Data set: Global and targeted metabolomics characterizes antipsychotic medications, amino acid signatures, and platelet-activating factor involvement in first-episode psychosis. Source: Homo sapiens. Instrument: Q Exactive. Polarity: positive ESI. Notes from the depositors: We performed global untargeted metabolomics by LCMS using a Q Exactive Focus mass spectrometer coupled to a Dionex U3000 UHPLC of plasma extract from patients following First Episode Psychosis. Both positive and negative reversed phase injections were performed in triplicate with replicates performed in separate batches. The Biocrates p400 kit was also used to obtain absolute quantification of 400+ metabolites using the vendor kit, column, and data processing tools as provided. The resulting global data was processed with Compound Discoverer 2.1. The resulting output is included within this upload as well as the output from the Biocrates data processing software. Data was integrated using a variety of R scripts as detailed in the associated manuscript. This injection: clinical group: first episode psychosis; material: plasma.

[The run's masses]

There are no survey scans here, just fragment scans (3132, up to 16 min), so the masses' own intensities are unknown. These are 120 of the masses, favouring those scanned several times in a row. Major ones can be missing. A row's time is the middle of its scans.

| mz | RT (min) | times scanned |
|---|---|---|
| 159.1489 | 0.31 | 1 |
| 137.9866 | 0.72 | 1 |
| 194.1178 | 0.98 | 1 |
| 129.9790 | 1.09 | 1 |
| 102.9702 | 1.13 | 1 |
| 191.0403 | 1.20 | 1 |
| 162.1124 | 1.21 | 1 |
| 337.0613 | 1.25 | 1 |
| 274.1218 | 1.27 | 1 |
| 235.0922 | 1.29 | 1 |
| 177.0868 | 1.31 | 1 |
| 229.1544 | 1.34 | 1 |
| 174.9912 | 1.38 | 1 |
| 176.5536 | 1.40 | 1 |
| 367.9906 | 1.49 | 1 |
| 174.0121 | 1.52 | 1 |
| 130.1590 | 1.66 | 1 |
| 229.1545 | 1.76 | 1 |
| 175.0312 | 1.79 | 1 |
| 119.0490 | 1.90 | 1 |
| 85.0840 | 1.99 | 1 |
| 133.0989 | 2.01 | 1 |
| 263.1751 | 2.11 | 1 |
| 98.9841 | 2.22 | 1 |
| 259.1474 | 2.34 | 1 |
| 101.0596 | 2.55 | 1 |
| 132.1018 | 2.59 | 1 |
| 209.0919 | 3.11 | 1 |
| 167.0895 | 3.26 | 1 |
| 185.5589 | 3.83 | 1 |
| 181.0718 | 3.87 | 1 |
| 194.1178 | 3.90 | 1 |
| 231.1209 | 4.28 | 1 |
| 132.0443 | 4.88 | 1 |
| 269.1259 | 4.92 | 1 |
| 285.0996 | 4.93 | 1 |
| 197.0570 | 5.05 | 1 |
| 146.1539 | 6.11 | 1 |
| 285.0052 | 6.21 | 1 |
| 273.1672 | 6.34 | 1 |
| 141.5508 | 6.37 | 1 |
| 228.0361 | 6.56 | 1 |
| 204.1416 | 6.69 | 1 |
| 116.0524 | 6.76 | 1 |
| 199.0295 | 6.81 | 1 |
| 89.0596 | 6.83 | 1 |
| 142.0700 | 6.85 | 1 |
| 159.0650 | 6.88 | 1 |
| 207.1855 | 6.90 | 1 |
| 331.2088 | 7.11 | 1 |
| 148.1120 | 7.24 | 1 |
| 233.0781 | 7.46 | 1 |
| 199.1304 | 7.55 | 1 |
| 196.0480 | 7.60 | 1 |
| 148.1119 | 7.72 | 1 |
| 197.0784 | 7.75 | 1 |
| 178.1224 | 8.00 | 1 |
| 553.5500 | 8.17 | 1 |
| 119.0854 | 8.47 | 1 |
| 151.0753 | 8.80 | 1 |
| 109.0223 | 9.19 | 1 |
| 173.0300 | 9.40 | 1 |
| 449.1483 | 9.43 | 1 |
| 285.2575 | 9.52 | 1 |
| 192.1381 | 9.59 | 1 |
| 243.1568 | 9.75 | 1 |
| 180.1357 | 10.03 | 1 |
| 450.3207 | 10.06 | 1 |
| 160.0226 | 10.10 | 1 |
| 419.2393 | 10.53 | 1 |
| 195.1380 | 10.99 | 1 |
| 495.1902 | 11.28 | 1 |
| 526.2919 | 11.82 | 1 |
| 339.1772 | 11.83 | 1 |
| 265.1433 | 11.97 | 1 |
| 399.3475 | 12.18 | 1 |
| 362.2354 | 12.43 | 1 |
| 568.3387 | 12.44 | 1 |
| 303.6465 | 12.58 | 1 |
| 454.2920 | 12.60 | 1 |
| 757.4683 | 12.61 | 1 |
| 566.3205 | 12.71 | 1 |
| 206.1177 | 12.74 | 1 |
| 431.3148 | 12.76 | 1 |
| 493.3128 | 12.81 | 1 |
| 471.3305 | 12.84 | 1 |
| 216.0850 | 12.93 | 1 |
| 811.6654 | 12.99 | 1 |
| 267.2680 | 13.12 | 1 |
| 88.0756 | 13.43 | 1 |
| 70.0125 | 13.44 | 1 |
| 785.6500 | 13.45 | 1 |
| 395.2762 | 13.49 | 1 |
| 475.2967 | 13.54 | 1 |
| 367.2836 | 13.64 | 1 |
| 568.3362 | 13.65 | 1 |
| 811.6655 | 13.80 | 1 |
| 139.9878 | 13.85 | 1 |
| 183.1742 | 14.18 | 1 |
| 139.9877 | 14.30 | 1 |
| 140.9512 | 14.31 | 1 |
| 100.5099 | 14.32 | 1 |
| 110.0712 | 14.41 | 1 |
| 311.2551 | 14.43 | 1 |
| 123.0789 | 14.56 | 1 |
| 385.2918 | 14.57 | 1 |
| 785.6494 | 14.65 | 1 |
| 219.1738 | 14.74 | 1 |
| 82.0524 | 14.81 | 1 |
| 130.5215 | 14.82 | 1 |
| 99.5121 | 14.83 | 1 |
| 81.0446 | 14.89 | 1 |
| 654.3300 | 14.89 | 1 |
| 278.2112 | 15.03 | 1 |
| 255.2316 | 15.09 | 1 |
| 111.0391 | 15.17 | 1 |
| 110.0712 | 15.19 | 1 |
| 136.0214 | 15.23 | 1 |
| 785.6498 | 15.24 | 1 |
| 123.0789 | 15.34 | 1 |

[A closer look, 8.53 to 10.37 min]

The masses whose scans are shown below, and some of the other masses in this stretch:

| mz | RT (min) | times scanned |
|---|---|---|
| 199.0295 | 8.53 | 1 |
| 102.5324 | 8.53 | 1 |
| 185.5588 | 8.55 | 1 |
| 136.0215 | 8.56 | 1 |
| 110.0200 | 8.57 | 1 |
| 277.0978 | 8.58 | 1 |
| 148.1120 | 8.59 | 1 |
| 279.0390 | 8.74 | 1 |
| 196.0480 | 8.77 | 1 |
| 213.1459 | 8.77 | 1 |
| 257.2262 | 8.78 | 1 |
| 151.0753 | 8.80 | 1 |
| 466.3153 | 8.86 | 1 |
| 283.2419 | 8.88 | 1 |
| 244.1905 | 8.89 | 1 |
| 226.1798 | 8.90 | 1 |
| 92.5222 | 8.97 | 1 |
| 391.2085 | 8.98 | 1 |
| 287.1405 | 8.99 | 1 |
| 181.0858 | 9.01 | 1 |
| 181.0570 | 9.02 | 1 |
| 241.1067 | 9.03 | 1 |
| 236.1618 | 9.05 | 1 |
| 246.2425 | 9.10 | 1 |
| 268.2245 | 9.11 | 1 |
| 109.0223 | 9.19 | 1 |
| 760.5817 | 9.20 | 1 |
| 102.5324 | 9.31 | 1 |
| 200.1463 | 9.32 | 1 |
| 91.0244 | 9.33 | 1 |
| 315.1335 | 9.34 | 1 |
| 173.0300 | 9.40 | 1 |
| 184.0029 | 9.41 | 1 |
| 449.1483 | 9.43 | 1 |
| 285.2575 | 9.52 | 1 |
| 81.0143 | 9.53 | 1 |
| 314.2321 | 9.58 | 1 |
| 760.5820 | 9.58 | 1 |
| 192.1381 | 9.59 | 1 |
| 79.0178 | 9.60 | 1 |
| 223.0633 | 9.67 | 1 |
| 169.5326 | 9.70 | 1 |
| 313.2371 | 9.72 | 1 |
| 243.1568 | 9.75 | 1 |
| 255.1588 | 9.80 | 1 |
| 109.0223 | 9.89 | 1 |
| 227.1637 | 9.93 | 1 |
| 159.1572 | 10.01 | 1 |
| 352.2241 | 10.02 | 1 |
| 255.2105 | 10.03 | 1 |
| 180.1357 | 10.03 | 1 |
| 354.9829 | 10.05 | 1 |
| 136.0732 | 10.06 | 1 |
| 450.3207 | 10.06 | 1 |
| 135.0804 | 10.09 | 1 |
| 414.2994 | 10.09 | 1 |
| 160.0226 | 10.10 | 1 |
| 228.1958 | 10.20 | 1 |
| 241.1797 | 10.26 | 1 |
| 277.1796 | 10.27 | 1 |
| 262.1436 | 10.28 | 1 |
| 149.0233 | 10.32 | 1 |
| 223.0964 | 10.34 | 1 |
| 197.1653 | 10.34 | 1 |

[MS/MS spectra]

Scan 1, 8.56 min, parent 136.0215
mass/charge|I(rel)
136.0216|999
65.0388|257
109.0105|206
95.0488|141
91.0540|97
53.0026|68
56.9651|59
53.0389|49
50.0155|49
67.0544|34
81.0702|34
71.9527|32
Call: Composition C7H6NS+; not identified further.

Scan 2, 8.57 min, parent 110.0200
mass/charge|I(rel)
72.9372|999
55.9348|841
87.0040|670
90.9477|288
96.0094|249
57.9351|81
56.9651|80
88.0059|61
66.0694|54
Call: Likely inorganic or metal-containing ion.

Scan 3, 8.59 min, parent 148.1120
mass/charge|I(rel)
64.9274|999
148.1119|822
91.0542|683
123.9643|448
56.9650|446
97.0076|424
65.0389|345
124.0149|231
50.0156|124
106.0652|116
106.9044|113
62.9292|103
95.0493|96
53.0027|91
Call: Precursor loses C3H6 to 106.0652. Low-mass fragments fit 106.0652 C7H8N+, 91.0542 C7H7+, 65.0389 C5H5+. Possible markers: 91.0542 (benzyl or tropylium). No confident formula. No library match.

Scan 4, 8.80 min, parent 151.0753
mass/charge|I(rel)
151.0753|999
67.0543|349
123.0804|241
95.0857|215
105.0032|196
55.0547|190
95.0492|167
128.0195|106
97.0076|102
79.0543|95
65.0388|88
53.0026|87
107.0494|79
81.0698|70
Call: C9H11O2+; most likely C9H10O2 as [M+H]+. No structure assigned.
Chance of each structure for C9H10O2 [M+H]+:
- 2-Ethyl-4-(2-furanyl)-2-propenal, CCC(C=O)=Cc1ccco1, p=15%
- 3-methylidene-4,5,6,7-tetrahydro-2-benzofuran-1-one, C=C1OC(=O)C2=C1CCCC2, p=10%
- 2-(furan-3-ylmethylidene)butanal, CCC(C=O)=Cc1ccoc1, p=7%
- other, p=68%
Assigned peaks:
- m/z 53.0026 C3HO+ (C6H10O lost)
- m/z 55.0547 C4H7+ (C5H4O2 lost)
- m/z 65.0388 C5H5+ (C4H6O2 lost)
- m/z 67.0543 C5H7+ (C4H4O2 lost)
- m/z 79.0543 C6H7+ (C3H4O2 lost)
- m/z 81.0698 C6H9+ (C3H2O2 lost)
- m/z 95.0492 C6H7O+ (C3H4O lost)
- m/z 95.0857 C7H11+ (C2O2 lost)
- m/z 107.0494 C7H7O+ (C2H4O lost)
- m/z 123.0804 C8H11O+ (CO lost)
- m/z 151.0753 precursor

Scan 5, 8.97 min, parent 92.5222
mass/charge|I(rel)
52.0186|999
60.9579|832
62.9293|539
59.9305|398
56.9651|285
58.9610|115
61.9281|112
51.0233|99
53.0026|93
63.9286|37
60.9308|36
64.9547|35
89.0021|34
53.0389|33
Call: No confident formula. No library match.

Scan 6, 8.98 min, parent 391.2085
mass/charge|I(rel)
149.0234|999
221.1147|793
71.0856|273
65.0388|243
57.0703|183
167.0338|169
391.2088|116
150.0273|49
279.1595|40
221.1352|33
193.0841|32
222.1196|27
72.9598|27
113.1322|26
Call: C20H32NaO6+; most likely C20H32O6 as [M+Na]+. No structure assigned.
Assigned peaks:
- m/z 57.0703 C4H9+
- m/z 65.0388 C5H5+
- m/z 71.0856 C5H11+
- m/z 149.0234 C8H5O3+
- m/z 167.0338 C8H7O4+
- m/z 221.1147 C11H18NaO3+
- m/z 391.2088 precursor

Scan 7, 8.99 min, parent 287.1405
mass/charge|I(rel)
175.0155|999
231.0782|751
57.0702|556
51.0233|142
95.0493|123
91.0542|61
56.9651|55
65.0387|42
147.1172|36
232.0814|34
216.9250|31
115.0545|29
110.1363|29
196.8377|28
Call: C14H24O4P+; most likely C14H23O4P as [M+H]+. No structure assigned.
Chance of each structure for C14H23O4P [M+H]+:
- (2,4-ditert-butylphenyl) dihydrogen phosphate, CC(C)(C)c1ccc(OP(=O)(O)O)c(C(C)(C)C)c1, p=33%
- (3,5-ditert-butylphenyl) dihydrogen phosphate, CC(C)(C)c1cc(OP(=O)(O)O)cc(C(C)(C)C)c1, p=5%
- other, p=62%
Assigned peaks:
- m/z 51.0233 C4H3+
- m/z 57.0702 C4H9+
- m/z 65.0387 C5H5+
- m/z 91.0542 C7H7+
- m/z 95.0493 C6H7O+
- m/z 175.0155 C6H8O4P+
- m/z 231.0782 C10H16O4P+ (C4H8 lost)

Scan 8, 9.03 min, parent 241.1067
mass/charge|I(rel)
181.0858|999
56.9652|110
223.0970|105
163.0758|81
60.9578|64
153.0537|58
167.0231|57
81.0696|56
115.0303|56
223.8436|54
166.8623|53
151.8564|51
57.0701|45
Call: C12H17O5+; most likely C12H16O5 as [M+H]+. No structure assigned.
Chance of each structure for C12H16O5 [M+H]+:
- CMPF, CCCc1oc(CCC(=O)O)c(C(=O)O)c1C, p=23%
- 2-carboxyethyl-5-furanpentanoic acid, O=C(O)CCCCc1ccc(CCC(=O)O)o1, p=5%
- 4-[2-(2-carboxyethyl)-4-methylfuran-3-yl]butanoic acid, Cc1coc(CCC(=O)O)c1CCCC(=O)O, p=4%
- 3,4-dimethyl-5-carboxyethyl-2-furanpropanoic acid, Cc1c(CCC(=O)O)oc(CCC(=O)O)c1C, p=4%
- other, p=64%
Assigned peaks:
- m/z 57.0701 C4H9+
- m/z 81.0696 C6H9+
- m/z 153.0537 C8H9O3+ (C4H8O2 lost)
- m/z 163.0758 C10H11O2+ (C2H6O3 lost)
- m/z 181.0858 C10H13O3+ (C2H4O2 lost)
- m/z 223.0970 C12H15O4+ (H2O lost)

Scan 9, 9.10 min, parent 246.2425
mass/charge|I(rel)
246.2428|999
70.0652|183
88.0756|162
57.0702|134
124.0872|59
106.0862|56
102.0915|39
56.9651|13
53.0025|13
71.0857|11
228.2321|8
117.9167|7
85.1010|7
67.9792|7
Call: Composition C14H32NO2+; not identified further.
Assigned peaks:
- m/z 57.0702 C4H9+
- m/z 71.0857 C5H11+
- m/z 228.2321 C14H30NO+ (H2O lost)
- m/z 246.2428 precursor

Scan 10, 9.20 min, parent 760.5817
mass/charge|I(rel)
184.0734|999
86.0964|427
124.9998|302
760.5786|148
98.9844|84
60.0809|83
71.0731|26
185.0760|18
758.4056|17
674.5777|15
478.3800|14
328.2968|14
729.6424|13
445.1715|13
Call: phosphatidylcholine; PC 34:1; C42H82NO8P; [M+H]+.
Assigned peaks:
- m/z 60.0809 C3H10N+
- m/z 86.0964 C5H12N+
- m/z 98.9844 H4O4P+
- m/z 124.9998 C2H6O4P+
- m/z 184.0734 C5H15NO4P+
- m/z 760.5786 precursor

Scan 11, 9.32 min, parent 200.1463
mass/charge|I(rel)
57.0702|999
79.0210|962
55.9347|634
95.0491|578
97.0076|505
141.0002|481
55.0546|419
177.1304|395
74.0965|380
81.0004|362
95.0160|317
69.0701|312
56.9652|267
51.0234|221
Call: Low-mass fragments fit 74.0965 C4H12N+, 69.0701 C5H9+, 57.0702 C4H9+, 55.0546 C4H7+. No confident formula. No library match.

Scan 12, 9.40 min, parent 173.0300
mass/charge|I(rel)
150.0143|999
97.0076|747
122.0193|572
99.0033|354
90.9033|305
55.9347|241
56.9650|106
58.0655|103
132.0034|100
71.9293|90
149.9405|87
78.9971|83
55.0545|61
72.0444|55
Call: No confident formula. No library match.

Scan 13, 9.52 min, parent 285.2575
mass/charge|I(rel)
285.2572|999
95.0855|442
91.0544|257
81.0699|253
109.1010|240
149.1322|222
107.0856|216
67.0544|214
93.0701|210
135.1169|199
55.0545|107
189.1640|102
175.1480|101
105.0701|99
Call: Composition C21H33+; not identified further.
Assigned peaks:
- m/z 55.0545 C4H7+
- m/z 67.0544 C5H7+
- m/z 81.0699 C6H9+
- m/z 91.0544 C7H7+
- m/z 93.0701 C7H9+
- m/z 95.0855 C7H11+
- m/z 105.0701 C8H9+
- m/z 107.0856 C8H11+
- m/z 109.1010 C8H13+
- m/z 135.1169 C10H15+
- m/z 149.1322 C11H17+
- m/z 175.1480 C13H19+
- m/z 189.1640 C14H21+ (C7H12 lost)
- m/z 285.2572 precursor

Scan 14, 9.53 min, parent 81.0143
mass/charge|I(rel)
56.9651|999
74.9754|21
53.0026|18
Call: Likely inorganic or metal-containing ion.

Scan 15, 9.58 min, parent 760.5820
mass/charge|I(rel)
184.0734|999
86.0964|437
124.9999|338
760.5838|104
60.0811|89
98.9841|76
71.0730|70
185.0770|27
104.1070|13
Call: PC 34:1, C42H82NO8P, [M+H]+; phosphatidylcholine by its class-specific fragments.
Assigned peaks:
- m/z 60.0811 C3H10N+
- m/z 86.0964 C5H12N+
- m/z 98.9841 H4O4P+
- m/z 124.9999 C2H6O4P+
- m/z 184.0734 C5H15NO4P+
- m/z 760.5838 precursor

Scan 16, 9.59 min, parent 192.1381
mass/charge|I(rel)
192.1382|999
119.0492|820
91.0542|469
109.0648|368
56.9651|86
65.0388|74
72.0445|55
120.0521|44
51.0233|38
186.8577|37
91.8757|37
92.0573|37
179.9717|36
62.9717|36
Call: Composition C12H18NO+; not identified further. Class: Benzene and substituted derivatives.
Assigned peaks:
- m/z 51.0233 C4H3+
- m/z 65.0388 C5H5+
- m/z 72.0445 C3H6NO+
- m/z 91.0542 C7H7+
- m/z 109.0648 C7H9O+ (C5H9N lost)
- m/z 119.0492 C8H7O+ (C4H11N lost)
- m/z 192.1382 precursor

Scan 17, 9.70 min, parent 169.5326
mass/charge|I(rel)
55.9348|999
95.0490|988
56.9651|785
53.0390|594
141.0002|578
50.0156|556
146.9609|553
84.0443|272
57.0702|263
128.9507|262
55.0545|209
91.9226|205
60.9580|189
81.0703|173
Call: No confident formula. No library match.

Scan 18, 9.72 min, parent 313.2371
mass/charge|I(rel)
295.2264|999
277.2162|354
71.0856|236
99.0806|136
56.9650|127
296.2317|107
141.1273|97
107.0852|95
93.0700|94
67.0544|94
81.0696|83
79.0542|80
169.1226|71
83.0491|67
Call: C18H33O4+; most likely C18H32O4 as [M+H]+. No structure assigned.
Chance of each structure for C18H32O4 [M+H]+:
- CCCCCC(=O)CCCC(=O)CCCCCCCC(=O)O (in silico), p=14%
- other, p=86%
Assigned peaks:
- m/z 67.0544 C5H7+
- m/z 71.0856 C5H11+
- m/z 79.0542 C6H7+
- m/z 81.0696 C6H9+
- m/z 83.0491 C5H7O+
- m/z 93.0700 C7H9+
- m/z 99.0806 C6H11O+
- m/z 107.0852 C8H11+
- m/z 141.1273 C9H17O+
- m/z 169.1226 C10H17O2+
- m/z 277.2162 C18H29O2+ (2 H2O lost)
- m/z 295.2264 C18H31O3+ (H2O lost)

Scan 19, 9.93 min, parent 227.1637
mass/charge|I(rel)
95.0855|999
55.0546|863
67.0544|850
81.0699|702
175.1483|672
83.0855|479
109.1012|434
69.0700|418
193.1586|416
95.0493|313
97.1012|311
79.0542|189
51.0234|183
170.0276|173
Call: Composition C13H23O3+; not identified further.
Assigned peaks:
- m/z 51.0234 C4H3+
- m/z 55.0546 C4H7+
- m/z 67.0544 C5H7+
- m/z 69.0700 C5H9+
- m/z 79.0542 C6H7+
- m/z 81.0699 C6H9+
- m/z 83.0855 C6H11+
- m/z 95.0493 C6H7O+
- m/z 95.0855 C7H11+
- m/z 97.1012 C7H13+
- m/z 109.1012 C8H13+

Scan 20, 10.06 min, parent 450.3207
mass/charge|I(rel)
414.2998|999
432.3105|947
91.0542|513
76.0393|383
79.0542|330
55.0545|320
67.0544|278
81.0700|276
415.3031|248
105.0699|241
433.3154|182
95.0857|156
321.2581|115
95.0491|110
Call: Composition C26H44NO5+; not identified further. Class: Steroids and steroid derivatives.
Assigned peaks:
- m/z 55.0545 C4H7+
- m/z 67.0544 C5H7+
- m/z 76.0393 C2H6NO2+
- m/z 79.0542 C6H7+
- m/z 81.0700 C6H9+
- m/z 91.0542 C7H7+
- m/z 95.0491 C6H7O+
- m/z 95.0857 C7H11+
- m/z 105.0699 C8H9+
- m/z 321.2581 C24H33+
- m/z 414.2998 C26H40NO3+ (2 H2O lost)
- m/z 432.3105 C26H42NO4+ (H2O lost)

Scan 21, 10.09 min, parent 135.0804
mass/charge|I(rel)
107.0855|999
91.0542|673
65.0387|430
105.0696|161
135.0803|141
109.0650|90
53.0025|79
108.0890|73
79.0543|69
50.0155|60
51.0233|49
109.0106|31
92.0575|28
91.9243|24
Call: C9H11O+; most likely C9H10O as [M+H]+. No structure assigned. Class: Benzene and substituted derivatives.
Chance of each structure for C9H10O [M+H]+:
- 3,4-Dimethylbenzaldehyde, Cc1ccc(C=O)cc1C, p=10%
- 2,4-Dimethylbenzaldehyde, Cc1ccc(C=O)c(C)c1, p=10%
- other, p=80%
Assigned peaks:
- m/z 51.0233 C4H3+ (C5H8O lost)
- m/z 53.0025 C3HO+ (C6H10 lost)
- m/z 65.0387 C5H5+ (C4H6O lost)
- m/z 79.0543 C6H7+ (C3H4O lost)
- m/z 91.0542 C7H7+ (C2H4O lost)
- m/z 105.0696 C8H9+ (CH2O lost)
- m/z 107.0855 C8H11+ (CO lost)
- m/z 109.0650 C7H9O+ (C2H2 lost)
- m/z 135.0803 precursor

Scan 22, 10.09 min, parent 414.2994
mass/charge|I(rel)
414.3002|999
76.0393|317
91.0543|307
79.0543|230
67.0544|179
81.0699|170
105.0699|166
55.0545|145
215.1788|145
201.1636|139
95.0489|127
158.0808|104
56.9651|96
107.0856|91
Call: Composition C26H40NO3+; not identified further. Class: Steroids and steroid derivatives.
Assigned peaks:
- m/z 55.0545 C4H7+
- m/z 67.0544 C5H7+
- m/z 76.0393 C2H6NO2+
- m/z 79.0543 C6H7+
- m/z 81.0699 C6H9+
- m/z 91.0543 C7H7+
- m/z 95.0489 C6H7O+
- m/z 105.0699 C8H9+
- m/z 107.0856 C8H11+
- m/z 158.0808 C7H12NO3+
- m/z 201.1636 C15H21+
- m/z 215.1788 C16H23+
- m/z 414.3002 precursor

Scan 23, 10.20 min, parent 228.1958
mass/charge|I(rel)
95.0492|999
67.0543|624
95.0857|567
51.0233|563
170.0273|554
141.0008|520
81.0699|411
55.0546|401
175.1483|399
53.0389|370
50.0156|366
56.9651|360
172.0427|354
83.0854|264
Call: Composition C13H26NO2+; not identified further.
Assigned peaks:
- m/z 50.0156 C4H2+•
- m/z 51.0233 C4H3+
- m/z 53.0389 C4H5+
- m/z 55.0546 C4H7+
- m/z 67.0543 C5H7+
- m/z 81.0699 C6H9+
- m/z 83.0854 C6H11+
- m/z 95.0492 C6H7O+
- m/z 95.0857 C7H11+
- m/z 175.1483 C13H19+ (2 H2O + NH3 lost)

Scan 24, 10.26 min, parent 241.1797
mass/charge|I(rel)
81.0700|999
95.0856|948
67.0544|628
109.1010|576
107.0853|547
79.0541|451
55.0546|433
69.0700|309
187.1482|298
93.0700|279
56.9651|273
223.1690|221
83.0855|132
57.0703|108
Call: Composition C14H25O3+; not identified further.
Assigned peaks:
- m/z 55.0546 C4H7+
- m/z 57.0703 C4H9+
- m/z 67.0544 C5H7+
- m/z 69.0700 C5H9+
- m/z 79.0541 C6H7+
- m/z 81.0700 C6H9+
- m/z 83.0855 C6H11+
- m/z 93.0700 C7H9+
- m/z 95.0856 C7H11+
- m/z 107.0853 C8H11+
- m/z 109.1010 C8H13+
- m/z 187.1482 C14H19+ (3 H2O lost)
- m/z 223.1690 C14H23O2+ (H2O lost)

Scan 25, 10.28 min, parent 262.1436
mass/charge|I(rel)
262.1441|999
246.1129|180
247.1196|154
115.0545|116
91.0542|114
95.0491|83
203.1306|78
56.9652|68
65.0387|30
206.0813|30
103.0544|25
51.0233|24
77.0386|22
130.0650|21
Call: C15H20NO3+; most likely C15H19NO3 as [M+H]+. No structure assigned.
Assigned peaks:
- m/z 51.0233 C4H3+
- m/z 65.0387 C5H5+
- m/z 77.0386 C6H5+
- m/z 91.0542 C7H7+
- m/z 95.0491 C6H7O+
- m/z 103.0544 C8H7+
- m/z 115.0545 C9H7+
- m/z 130.0650 C9H8N+
- m/z 203.1306 C13H17NO+•
- m/z 206.0813 C11H12NO3+ (C4H8 lost)
- m/z 246.1129 C14H16NO3+ (CH4 lost)
- m/z 247.1196 C14H17NO3+•
- m/z 262.1441 precursor

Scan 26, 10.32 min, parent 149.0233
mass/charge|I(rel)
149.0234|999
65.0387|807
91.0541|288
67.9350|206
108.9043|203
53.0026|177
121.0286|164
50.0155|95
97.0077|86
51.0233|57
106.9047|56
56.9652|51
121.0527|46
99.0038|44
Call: Composition C8H5O3+; not identified further.
Assigned peaks:
- m/z 50.0155 C4H2+•
- m/z 51.0233 C4H3+ (C4H2O3 lost)
- m/z 53.0026 C3HO+ (C5H4O2 lost)
- m/z 65.0387 C5H5+ (C3O3 lost)
- m/z 121.0286 C7H5O2+ (CO lost)
- m/z 149.0234 precursor

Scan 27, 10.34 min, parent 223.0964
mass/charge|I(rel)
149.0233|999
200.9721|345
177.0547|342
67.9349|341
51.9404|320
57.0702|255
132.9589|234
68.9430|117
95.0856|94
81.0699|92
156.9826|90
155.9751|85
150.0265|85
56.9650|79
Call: C12H15O4+; most likely C12H14O4 as [M+H]+. No structure assigned.
Chance of each structure for C12H14O4 [M+H]+:
- Diethyl phthalate, CCOC(=O)c1ccccc1C(=O)OCC, p=34%
- Monobutyl phthalate, CCCCOC(=O)c1ccccc1C(=O)O, p=5%
- other, p=61%
Assigned peaks:
- m/z 57.0702 C4H9+
- m/z 81.0699 C6H9+
- m/z 95.0856 C7H11+
- m/z 149.0233 C8H5O3+ (C4H10O lost)
- m/z 177.0547 C10H9O3+ (C2H6O lost)

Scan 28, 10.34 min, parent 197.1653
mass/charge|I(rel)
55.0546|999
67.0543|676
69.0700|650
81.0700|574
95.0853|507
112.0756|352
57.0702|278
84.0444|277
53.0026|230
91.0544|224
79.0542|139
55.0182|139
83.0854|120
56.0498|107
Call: Best ion formula, uncertain: C11H21N2O+.
Assigned peaks:
- m/z 53.0026 C3HO+
- m/z 55.0182 C3H3O+
- m/z 55.0546 C4H7+
- m/z 56.0498 C3H6N+
- m/z 57.0702 C4H9+
- m/z 67.0543 C5H7+
- m/z 69.0700 C5H9+
- m/z 79.0542 C6H7+
- m/z 81.0700 C6H9+
- m/z 83.0854 C6H11+
- m/z 84.0444 C4H6NO+
- m/z 91.0544 C7H7+
- m/z 95.0853 C7H11+
- m/z 112.0756 C6H10NO+ (C5H11N lost)

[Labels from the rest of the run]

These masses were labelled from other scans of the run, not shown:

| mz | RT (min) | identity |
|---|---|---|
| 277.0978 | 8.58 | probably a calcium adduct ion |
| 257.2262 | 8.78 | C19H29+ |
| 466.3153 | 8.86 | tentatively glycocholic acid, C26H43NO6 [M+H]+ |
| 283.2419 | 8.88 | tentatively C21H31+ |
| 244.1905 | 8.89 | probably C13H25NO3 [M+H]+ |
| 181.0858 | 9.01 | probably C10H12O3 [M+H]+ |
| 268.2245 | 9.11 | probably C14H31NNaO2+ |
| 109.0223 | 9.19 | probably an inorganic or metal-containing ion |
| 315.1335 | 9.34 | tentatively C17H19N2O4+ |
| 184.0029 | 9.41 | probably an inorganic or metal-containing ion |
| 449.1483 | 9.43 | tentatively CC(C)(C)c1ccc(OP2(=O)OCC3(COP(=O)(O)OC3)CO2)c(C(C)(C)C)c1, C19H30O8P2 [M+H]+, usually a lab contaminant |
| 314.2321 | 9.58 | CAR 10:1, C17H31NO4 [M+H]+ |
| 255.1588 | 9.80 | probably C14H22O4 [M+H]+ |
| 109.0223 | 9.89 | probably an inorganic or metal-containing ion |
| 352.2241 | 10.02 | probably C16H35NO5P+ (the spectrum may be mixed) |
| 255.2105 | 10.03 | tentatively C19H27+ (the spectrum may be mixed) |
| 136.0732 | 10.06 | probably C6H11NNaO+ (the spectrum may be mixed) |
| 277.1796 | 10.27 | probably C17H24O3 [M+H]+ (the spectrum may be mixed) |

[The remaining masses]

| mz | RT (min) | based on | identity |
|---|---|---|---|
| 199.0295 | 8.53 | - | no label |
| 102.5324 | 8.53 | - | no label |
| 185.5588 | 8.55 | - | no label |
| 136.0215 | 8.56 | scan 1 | probably C7H6NS+ |
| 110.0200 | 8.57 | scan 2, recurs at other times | probably an inorganic or metal-containing ion (perhaps background, or a peak's tail) |
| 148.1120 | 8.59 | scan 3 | no label |
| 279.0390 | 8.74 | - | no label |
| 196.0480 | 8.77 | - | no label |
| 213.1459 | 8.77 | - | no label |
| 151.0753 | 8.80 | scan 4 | probably C9H10O2 [M+H]+ |
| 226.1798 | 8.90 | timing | probably [M+H-H2O]+ of the molecule that gives 244.1905 (C13H25NO3) |
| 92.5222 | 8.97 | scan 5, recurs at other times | no label (perhaps background, or a peak's tail) |
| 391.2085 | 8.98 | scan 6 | probably C20H32O6 [M+Na]+ |
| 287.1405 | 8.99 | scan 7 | probably C14H23O4P [M+H]+ |
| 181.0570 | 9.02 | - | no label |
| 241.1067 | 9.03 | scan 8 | probably C12H16O5 [M+H]+ |
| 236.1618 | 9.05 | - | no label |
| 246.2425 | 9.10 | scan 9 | C14H32NO2+ |
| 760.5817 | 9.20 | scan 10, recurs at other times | PC 34:1, C42H82NO8P [M+H]+ (perhaps background, or a peak's tail) |
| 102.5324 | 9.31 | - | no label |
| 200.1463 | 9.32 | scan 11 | no label |
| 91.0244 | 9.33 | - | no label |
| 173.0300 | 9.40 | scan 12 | no label |
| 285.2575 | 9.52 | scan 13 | C21H33+ |
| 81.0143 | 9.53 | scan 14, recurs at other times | probably an inorganic or metal-containing ion (perhaps background, or a peak's tail) |
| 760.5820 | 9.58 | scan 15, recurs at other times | PC 34:1, C42H82NO8P [M+H]+ (perhaps background, or a peak's tail) |
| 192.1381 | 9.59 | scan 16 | C12H18NO+ |
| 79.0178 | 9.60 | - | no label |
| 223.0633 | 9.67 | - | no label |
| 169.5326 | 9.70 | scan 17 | no label |
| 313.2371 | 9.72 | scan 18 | probably C18H32O4 [M+H]+ |
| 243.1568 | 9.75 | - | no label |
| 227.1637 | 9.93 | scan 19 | C13H23O3+ |
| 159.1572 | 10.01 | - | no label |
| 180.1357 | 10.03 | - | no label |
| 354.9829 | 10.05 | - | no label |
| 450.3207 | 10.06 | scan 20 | C26H44NO5+ |
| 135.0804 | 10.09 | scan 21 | probably C9H10O [M+H]+ |
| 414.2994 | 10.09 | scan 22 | C26H40NO3+ |
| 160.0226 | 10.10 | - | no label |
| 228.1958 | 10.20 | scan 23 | C13H26NO2+ |
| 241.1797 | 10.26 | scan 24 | C14H25O3+ |
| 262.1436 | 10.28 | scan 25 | probably C15H19NO3 [M+H]+ |
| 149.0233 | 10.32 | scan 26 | C8H5O3+ |
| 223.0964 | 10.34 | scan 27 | probably C12H14O4 [M+H]+ |
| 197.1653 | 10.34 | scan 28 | tentatively C11H21N2O+ |

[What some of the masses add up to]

- At 8.89 min, 2 masses probably come from one molecule, C13H25NO3: 244.1905 [M+H]+ and 226.1798 [M+H-H2O]+.